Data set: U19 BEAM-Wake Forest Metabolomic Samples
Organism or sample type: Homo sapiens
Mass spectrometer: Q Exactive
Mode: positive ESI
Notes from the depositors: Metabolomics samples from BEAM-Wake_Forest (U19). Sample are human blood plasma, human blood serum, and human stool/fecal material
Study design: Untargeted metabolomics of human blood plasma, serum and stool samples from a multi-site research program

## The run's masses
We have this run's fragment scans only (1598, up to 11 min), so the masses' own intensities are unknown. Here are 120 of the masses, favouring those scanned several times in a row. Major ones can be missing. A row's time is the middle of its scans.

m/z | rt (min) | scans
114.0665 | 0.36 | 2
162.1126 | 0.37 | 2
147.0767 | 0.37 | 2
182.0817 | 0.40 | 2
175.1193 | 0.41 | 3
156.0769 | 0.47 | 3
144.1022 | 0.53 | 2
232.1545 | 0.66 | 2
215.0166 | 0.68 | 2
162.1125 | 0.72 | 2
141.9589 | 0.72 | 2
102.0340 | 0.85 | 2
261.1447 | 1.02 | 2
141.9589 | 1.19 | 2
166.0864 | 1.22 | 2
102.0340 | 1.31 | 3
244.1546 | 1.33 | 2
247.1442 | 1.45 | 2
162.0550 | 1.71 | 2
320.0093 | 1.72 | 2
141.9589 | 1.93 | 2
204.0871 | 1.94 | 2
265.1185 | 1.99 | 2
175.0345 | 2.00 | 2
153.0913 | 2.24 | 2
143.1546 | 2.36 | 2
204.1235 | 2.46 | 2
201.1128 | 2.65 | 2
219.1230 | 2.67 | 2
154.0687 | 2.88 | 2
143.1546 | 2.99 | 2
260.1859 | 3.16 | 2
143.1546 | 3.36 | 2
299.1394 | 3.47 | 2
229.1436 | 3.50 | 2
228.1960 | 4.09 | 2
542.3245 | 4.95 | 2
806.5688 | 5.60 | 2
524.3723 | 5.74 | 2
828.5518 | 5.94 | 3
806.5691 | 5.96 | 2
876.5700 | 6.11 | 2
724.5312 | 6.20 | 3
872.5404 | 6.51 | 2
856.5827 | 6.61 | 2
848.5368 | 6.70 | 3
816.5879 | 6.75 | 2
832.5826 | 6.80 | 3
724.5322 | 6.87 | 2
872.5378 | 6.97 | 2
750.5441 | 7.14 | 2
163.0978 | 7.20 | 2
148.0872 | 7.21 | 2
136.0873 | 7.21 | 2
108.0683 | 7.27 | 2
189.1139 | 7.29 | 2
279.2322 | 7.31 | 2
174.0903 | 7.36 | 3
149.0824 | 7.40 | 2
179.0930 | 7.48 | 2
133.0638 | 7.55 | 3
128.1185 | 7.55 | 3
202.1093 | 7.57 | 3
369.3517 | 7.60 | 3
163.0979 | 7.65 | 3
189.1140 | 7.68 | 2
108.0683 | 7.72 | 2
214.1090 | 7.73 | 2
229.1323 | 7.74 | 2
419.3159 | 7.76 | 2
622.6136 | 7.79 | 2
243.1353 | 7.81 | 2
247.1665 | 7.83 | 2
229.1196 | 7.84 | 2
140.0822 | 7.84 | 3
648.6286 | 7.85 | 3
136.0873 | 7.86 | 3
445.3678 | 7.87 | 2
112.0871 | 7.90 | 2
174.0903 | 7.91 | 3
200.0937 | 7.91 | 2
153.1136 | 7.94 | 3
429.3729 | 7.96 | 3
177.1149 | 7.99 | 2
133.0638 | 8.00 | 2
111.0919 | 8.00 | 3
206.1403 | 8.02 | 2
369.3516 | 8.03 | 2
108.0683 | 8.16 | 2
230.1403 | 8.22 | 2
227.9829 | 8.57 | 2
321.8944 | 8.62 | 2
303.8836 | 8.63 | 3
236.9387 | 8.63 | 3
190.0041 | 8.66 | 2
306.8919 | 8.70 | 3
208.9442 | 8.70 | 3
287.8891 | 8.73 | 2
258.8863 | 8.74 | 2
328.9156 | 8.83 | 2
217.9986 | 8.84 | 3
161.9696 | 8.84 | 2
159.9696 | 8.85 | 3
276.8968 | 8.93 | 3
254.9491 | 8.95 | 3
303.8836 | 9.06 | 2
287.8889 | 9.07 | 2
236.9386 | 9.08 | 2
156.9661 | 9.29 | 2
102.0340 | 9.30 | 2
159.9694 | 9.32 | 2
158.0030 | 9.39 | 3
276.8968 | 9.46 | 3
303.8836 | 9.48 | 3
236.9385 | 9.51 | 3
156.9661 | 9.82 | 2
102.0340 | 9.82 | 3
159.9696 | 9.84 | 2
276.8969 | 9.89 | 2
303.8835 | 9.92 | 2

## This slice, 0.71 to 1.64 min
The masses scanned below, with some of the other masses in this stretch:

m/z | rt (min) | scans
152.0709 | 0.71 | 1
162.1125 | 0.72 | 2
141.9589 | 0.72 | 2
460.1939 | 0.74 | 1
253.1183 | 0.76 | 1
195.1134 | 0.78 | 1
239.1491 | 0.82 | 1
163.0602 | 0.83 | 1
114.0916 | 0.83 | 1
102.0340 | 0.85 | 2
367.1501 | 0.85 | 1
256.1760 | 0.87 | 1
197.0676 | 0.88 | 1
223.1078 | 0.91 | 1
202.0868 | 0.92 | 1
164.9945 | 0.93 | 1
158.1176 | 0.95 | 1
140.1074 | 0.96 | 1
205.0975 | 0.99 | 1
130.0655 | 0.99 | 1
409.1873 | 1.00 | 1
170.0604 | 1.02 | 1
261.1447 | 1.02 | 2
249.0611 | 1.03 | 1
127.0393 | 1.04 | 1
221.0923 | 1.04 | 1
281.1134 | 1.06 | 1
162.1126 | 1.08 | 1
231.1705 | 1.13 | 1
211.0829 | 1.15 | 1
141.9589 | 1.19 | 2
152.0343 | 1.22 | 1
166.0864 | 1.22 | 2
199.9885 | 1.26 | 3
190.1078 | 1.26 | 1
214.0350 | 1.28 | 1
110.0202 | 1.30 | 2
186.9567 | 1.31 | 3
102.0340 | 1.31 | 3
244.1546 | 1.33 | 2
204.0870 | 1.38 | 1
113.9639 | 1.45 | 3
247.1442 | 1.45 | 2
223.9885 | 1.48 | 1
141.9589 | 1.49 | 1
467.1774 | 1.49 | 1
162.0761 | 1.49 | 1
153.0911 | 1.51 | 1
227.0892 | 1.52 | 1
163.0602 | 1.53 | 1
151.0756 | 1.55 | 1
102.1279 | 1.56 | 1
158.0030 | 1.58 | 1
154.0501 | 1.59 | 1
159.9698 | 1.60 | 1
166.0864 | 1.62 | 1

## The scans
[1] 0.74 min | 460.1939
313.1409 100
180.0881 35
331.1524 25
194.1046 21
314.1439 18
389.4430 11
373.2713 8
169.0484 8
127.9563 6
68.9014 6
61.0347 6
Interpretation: [M+H]+ of C20H25N7O6: 5-methyltetrahydrofolic acid, CN1c2c(nc(N)[nH]c2=O)NCC1CNc1ccc(C(=O)NC(CCC(=O)O)C(=O)O)cc1.
Peak assignments:
- 180.0881: C7H10N5O+ from *C1CNc2nc(N)[nH]c(=O)c2N1C
- 194.1046: C8H12N5O+ from *CC1CNc2nc(N)[nH]c(=O)c2N1C
- 331.1524: C15H19N6O3+ (C5H7NO3 lost)
Ranked candidates for C20H25N7O6 [M+H]+:
- 5-methyltetrahydrofolic acid, CN1c2c(nc(N)[nH]c2=O)NCC1CNc1ccc(C(=O)NC(CCC(=O)O)C(=O)O)cc1 0.91
- none of these 0.09

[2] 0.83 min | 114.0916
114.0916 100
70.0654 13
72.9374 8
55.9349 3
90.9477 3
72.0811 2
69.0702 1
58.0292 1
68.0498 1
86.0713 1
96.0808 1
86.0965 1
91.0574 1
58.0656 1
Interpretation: Ion formula C6H12NO+; adduct and structure open.
Peak assignments:
- 58.0292: C2H4NO+ (C4H8 lost)
- 58.0656: C3H8N+ (C3H4O lost)
- 68.0498: C4H6N+ (C2H6O lost)
- 69.0702: C5H9+ (CH3NO lost)
- 70.0654: C4H8N+ (C2H4O lost)
- 72.0811: C4H10N+ (C2H2O lost)
- 86.0965: C5H12N+ (CO lost)
- 96.0808: C6H10N+ (H2O lost)
- 114.0916: precursor
Ranked candidates for C6H13NO2 [M+H-H2O]+:
- Aminocaproic acid, NCCCCCC(=O)O 0.13
- 5-amino-3-methylpentanoic acid, CC(CCN)CC(=O)O 0.04
- none of these 0.83

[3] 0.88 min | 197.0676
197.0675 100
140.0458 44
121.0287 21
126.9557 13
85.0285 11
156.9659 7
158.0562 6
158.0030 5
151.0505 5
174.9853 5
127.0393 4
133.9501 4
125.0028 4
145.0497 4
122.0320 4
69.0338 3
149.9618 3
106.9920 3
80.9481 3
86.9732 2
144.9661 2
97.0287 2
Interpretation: Ion C7H9N4O3+, likely [M+H]+ of C7H8N4O3; structure open.
Peak assignments:
- 69.0338: C4H5O+ (C3H4N4O2 lost)
- 85.0285: C4H5O2+ (C3H4N4O lost)
- 97.0287: C5H5O2+ (C2H4N4O lost)
- 140.0458: C5H6N3O2+ (C2H3NO lost)
- 158.0562: C5H8N3O3+ (C2HN lost)
- 197.0675: precursor
Ranked candidates for C7H8N4O3 [M+H]+:
- 1,7-dimethyluric acid, Cn1c(=O)[nH]c2[nH]c(=O)n(C)c2c1=O 0.37
- 1,3-dimethyluric acid, Cn1c(=O)c2[nH]c(=O)[nH]c2n(C)c1=O 0.05
- 1,9-dimethyluric acid, Cn1c(=O)[nH]c2c([nH]c(=O)n2C)c1=O 0.04
- none of these 0.54

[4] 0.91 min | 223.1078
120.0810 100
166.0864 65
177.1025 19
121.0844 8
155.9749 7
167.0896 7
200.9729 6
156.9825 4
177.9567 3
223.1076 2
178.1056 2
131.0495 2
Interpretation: Level 2: Glycyl-L-phenylalanine | C11H14N2O3 | [M+H]+ | NCC(=O)NC(Cc1ccccc1)C(=O)O.
Peak assignments:
- 120.0810: C8H10N+ phenylalanine immonium
- 131.0495: C9H7O+ (C2H8N2O2 lost)
- 166.0864: C9H12NO2+ from *NC(Cc1ccccc1)C(=O)O
- 177.1025: C10H13N2O+ (CH2O2 lost)
- 223.1076: precursor

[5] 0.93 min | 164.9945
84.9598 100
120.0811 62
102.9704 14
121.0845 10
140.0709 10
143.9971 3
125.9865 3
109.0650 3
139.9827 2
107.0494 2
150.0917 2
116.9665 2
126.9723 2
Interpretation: Unknown.

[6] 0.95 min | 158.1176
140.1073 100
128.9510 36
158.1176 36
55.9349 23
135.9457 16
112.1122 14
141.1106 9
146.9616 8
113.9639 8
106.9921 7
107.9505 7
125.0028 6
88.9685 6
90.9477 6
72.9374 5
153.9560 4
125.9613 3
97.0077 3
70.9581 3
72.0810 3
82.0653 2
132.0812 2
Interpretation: Ion formula C8H16NO2+; adduct and structure open.
Peak assignments:
- 112.1122: C7H14N+ (CH2O2 lost)
- 140.1073: C8H14NO+ (H2O lost)
- 158.1176: precursor

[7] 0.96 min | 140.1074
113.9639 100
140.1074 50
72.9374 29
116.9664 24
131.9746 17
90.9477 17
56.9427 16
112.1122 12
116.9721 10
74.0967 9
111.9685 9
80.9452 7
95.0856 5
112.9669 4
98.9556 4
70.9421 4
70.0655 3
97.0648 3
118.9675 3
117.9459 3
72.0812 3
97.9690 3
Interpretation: Ion formula C8H14NO+; adduct and structure open. Another ion of the same compound would help confirm this. Much of the strong signal is not assigned to this ion.

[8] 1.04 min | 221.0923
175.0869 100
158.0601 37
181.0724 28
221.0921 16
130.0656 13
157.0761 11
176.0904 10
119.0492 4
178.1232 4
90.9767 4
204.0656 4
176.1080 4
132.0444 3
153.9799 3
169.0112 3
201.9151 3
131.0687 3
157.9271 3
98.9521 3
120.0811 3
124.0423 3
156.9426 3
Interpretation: Tentatively Oxindolylalanine, NC(CC1C(=O)Nc2ccccc21)C(=O)O (C11H12N2O3, [M+H]+).
Peak assignments:
- 119.0492: C8H7O+ (C3H6N2O2 lost)
- 130.0656: C9H8N+ (C2H5NO3 lost)
- 157.0761: C10H9N2+ (CH2O2 + H2O lost)
- 158.0601: C10H8NO+ (CH5NO2 lost)
- 175.0869: C10H11N2O+ (CH2O2 lost)
- 221.0921: precursor
Ranked candidates for C11H12N2O3 [M+H]+:
- Oxindolylalanine, NC(CC1C(=O)Nc2ccccc21)C(=O)O 0.60
- O=C(O)C1CC2c3ccccc3NOC2N1 0.04
- none of these 0.36

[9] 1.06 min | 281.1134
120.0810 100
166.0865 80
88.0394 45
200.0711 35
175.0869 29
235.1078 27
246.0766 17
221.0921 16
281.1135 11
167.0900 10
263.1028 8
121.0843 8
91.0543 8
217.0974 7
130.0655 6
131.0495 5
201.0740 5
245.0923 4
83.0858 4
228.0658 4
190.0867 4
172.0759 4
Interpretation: Putatively Asp-Phe (C13H16N2O5, [M+H]+): NC(CC(=O)O)C(O)=NC(Cc1ccccc1)C(=O)O.
Peak assignments:
- 88.0394: C3H6NO2+ (C10H11NO3 lost)
- 91.0543: C7H7+ benzyl/tropylium
- 120.0810: C8H10N+ phenylalanine immonium
- 130.0655: C9H8N+ (C4H9NO5 lost)
- 131.0495: C9H7O+ (C4H10N2O4 lost)
- 166.0865: C9H12NO2+ (C4H5NO3 lost)
- 172.0759: C11H10NO+ (C2H7NO4 lost)
- 175.0869: C10H11N2O+ (C3H6O4 lost)
- 190.0867: C11H12NO2+ (C2H5NO3 lost)
- 200.0711: C12H10NO2+
- 217.0974: C12H13N2O2+ (CH2O2 + H2O lost)
- 221.0921: C11H13N2O3+ from *C(N)C(O)=NC(Cc1ccccc1)C(=O)O
- 228.0658: C13H10NO3+ (2 H2O + NH3 lost)
- 235.1078: C12H15N2O3+ (CH2O2 lost)
- 245.0923: C13H13N2O3+ (2 H2O lost)
- 246.0766: C13H12NO4+ (H2O + NH3 lost)
- 263.1028: C13H15N2O4+ (H2O lost)
- 281.1135: precursor

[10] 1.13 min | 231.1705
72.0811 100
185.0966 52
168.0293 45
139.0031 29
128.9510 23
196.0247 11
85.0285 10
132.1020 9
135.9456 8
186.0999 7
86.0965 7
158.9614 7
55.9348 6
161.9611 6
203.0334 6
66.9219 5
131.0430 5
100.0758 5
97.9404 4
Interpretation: Ion C11H23N2O3+, likely [M+H]+ of C11H22N2O3; structure open. Much of the strong signal is not assigned to this ion.

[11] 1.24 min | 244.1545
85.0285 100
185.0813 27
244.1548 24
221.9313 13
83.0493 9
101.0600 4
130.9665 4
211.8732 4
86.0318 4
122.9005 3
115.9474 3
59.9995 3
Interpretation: Ion formula C12H22NO4+; adduct and structure open.
Peak assignments:
- 83.0493: C5H7O+ (C7H15NO3 lost)
- 85.0285: C4H5O2+ (C8H17NO2 lost)
- 101.0600: C5H9O2+ (C7H13NO2 lost)
- 185.0813: C9H13O4+ (C3H9N lost)
- 244.1548: precursor

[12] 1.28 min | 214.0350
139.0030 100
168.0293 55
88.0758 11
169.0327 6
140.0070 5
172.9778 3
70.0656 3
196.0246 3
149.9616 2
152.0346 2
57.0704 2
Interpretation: Ion C8H8NO6+, likely [M+H]+ of C8H7NO6; structure open.
Peak assignments:
- 168.0293: C7H6NO4+ (CH2O2 lost)
Ranked candidates for C8H7NO6 [M+H]+:
- 5-((carboxymethyl)-carbamoyl)furan-2-carboxylic acid, O=C(O)CNC(=O)c1ccc(C(=O)O)o1 0.51
- none of these 0.49

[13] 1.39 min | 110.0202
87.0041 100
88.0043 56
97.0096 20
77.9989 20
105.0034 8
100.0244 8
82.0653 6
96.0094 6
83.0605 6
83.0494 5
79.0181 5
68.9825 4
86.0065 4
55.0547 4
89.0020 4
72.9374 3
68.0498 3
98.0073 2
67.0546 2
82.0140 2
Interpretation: Reads as inorganic or metal-containing ion.

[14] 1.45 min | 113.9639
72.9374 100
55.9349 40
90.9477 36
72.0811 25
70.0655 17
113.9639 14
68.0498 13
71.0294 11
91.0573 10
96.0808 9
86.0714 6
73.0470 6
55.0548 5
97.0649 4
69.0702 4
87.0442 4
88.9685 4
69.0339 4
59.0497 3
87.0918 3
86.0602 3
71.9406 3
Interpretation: Likely iron adduct ion: FeC2H4NO+.

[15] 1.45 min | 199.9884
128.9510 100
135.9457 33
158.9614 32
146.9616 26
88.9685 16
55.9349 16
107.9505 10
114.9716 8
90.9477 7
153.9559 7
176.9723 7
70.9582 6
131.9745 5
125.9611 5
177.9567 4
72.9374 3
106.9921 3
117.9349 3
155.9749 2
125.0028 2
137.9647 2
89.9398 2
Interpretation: Reads as inorganic or metal-containing ion.

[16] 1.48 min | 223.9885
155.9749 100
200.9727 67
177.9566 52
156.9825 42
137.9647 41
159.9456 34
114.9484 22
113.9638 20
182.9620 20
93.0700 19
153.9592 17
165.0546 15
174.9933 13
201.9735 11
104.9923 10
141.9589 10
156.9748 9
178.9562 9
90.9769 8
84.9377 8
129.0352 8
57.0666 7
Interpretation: Reads as inorganic or metal-containing ion.

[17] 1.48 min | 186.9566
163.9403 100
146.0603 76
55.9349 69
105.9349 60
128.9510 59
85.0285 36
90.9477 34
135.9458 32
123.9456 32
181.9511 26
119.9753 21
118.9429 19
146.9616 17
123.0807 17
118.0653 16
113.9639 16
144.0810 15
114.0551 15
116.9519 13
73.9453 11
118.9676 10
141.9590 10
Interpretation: Reads as inorganic or metal-containing ion.

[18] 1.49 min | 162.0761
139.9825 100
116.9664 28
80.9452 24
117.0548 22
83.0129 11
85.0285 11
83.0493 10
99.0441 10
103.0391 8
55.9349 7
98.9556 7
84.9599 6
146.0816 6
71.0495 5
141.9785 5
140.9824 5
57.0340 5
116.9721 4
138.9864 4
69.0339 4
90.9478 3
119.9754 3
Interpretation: Ion formula probably C6H12NO4+. Another ion of the same compound would help confirm this. Much of the strong signal is not assigned to this ion.

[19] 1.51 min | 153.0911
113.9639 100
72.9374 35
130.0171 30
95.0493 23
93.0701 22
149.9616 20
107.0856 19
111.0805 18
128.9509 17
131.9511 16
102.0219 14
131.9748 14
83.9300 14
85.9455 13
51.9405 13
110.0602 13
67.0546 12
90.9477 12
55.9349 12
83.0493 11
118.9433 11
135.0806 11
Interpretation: Ion C9H13O2+, likely [M+H]+ of C9H12O2; structure open. Much of the strong signal is not assigned to this ion.

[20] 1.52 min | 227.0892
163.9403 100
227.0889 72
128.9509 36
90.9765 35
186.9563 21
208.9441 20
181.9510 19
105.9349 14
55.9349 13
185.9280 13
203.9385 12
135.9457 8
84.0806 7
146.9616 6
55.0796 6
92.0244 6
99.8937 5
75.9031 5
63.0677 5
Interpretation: Reads as inorganic or metal-containing ion.

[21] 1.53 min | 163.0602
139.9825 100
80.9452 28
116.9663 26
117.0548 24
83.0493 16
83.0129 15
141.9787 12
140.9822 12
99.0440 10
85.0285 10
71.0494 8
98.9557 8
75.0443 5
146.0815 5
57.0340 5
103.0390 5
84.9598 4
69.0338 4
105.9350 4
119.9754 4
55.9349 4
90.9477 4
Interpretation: Ion formula C6H11O5+; adduct and structure open. Much of the strong signal is not assigned to this ion.

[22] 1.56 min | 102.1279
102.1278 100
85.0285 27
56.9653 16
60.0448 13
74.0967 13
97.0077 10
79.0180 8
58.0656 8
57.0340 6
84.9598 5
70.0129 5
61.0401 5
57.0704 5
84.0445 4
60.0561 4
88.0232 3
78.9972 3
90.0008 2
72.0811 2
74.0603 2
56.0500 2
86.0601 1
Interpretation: Ion C6H16N+, likely [M+H]+ of C6H15N; structure open.

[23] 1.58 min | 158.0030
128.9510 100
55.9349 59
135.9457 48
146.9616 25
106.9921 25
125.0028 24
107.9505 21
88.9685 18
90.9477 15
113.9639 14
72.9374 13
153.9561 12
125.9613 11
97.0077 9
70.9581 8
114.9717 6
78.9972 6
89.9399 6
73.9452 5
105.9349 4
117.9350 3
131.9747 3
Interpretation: Reads as inorganic or metal-containing ion.

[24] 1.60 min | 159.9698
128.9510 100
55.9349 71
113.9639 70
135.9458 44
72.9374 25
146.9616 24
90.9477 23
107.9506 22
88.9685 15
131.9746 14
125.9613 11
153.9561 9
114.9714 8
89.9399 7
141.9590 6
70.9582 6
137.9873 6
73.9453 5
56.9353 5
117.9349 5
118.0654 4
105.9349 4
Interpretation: Reads as inorganic or metal-containing ion.

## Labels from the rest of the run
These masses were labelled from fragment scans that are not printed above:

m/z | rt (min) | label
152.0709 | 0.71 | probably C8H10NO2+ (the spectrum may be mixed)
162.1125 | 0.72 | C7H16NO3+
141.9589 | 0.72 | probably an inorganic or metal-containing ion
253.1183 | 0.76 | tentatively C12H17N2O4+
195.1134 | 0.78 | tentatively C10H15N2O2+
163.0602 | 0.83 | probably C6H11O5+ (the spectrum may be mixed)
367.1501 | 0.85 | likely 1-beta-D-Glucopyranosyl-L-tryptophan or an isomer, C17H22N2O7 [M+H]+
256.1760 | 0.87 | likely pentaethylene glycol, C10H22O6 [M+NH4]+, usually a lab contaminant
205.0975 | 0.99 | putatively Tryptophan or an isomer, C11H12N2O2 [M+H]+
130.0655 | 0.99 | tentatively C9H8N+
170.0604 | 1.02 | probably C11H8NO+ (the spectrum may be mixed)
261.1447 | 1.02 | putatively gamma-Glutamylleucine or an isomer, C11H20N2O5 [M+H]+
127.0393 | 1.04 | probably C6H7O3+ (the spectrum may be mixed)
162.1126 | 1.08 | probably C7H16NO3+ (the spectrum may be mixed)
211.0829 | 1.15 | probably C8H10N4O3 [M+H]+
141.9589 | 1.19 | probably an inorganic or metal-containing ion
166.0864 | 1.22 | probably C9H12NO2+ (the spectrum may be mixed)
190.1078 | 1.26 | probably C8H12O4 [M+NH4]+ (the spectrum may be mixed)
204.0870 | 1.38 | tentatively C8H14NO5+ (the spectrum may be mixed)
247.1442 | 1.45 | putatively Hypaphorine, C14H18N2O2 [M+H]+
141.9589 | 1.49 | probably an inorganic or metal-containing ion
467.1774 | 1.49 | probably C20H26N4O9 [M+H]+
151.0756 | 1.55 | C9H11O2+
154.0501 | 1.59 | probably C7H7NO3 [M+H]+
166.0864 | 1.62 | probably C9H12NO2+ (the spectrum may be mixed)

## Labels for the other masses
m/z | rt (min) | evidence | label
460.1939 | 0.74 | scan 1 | 5-methyltetrahydrofolic acid, C20H25N7O6 [M+H]+
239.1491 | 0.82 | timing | probably [M+H]+ of the molecule that gives 256.1760 (likely pentaethylene glycol), usually a lab contaminant
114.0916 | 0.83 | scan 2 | C6H12NO+
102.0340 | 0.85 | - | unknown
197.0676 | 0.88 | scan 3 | probably C7H8N4O3 [M+H]+
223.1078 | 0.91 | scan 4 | putatively Glycyl-L-phenylalanine, C11H14N2O3 [M+H]+
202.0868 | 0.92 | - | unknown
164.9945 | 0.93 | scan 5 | unknown
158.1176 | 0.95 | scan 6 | C8H16NO2+
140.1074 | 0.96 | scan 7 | probably C8H14NO+ (the spectrum may be mixed)
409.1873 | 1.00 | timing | probably [2M+H]+ of the molecule that gives 205.0975 (putatively Tryptophan or an isomer)
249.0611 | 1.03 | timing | probably [M+2Na-H]+ of the molecule that gives 205.0975 (putatively Tryptophan or an isomer)
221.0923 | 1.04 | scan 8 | tentatively Oxindolylalanine, C11H12N2O3 [M+H]+
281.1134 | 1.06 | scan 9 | putatively Asp-Phe, C13H16N2O5 [M+H]+
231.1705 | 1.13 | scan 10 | probably C11H22N2O3 [M+H]+ (the spectrum may be mixed)
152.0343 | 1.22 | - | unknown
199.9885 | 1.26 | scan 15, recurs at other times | probably an inorganic or metal-containing ion (perhaps background, or a peak's tail)
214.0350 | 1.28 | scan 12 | probably C8H7NO6 [M+H]+
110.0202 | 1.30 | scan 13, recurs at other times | probably an inorganic or metal-containing ion (perhaps background, or a peak's tail)
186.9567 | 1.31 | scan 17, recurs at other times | probably an inorganic or metal-containing ion (perhaps background, or a peak's tail)
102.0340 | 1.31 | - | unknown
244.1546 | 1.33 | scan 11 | C12H22NO4+
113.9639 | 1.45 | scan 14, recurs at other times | probably an iron adduct ion (perhaps background, or a peak's tail)
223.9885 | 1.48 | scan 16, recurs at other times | probably an inorganic or metal-containing ion (perhaps background, or a peak's tail)
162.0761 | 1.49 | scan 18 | tentatively C6H12NO4+ (the spectrum may be mixed)
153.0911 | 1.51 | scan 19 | probably C9H12O2 [M+H]+ (the spectrum may be mixed)
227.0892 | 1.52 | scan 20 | probably an inorganic or metal-containing ion
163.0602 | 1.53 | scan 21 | probably C6H11O5+ (the spectrum may be mixed)
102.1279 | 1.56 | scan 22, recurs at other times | probably C6H15N [M+H]+ (perhaps background, or a peak's tail)
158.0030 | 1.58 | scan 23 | probably an inorganic or metal-containing ion
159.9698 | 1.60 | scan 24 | probably an inorganic or metal-containing ion

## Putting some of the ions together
- At 0.87 min, 2 masses probably come from one molecule, likely pentaethylene glycol (C10H22O6), usually a lab contaminant: 256.1760 [M+NH4]+ and 239.1491 [M+H]+.
- At 0.99 min, 3 masses probably come from one molecule, putatively Tryptophan or an isomer (C11H12N2O2): 205.0975 [M+H]+, 249.0611 [M+2Na-H]+ and 409.1873 [2M+H]+.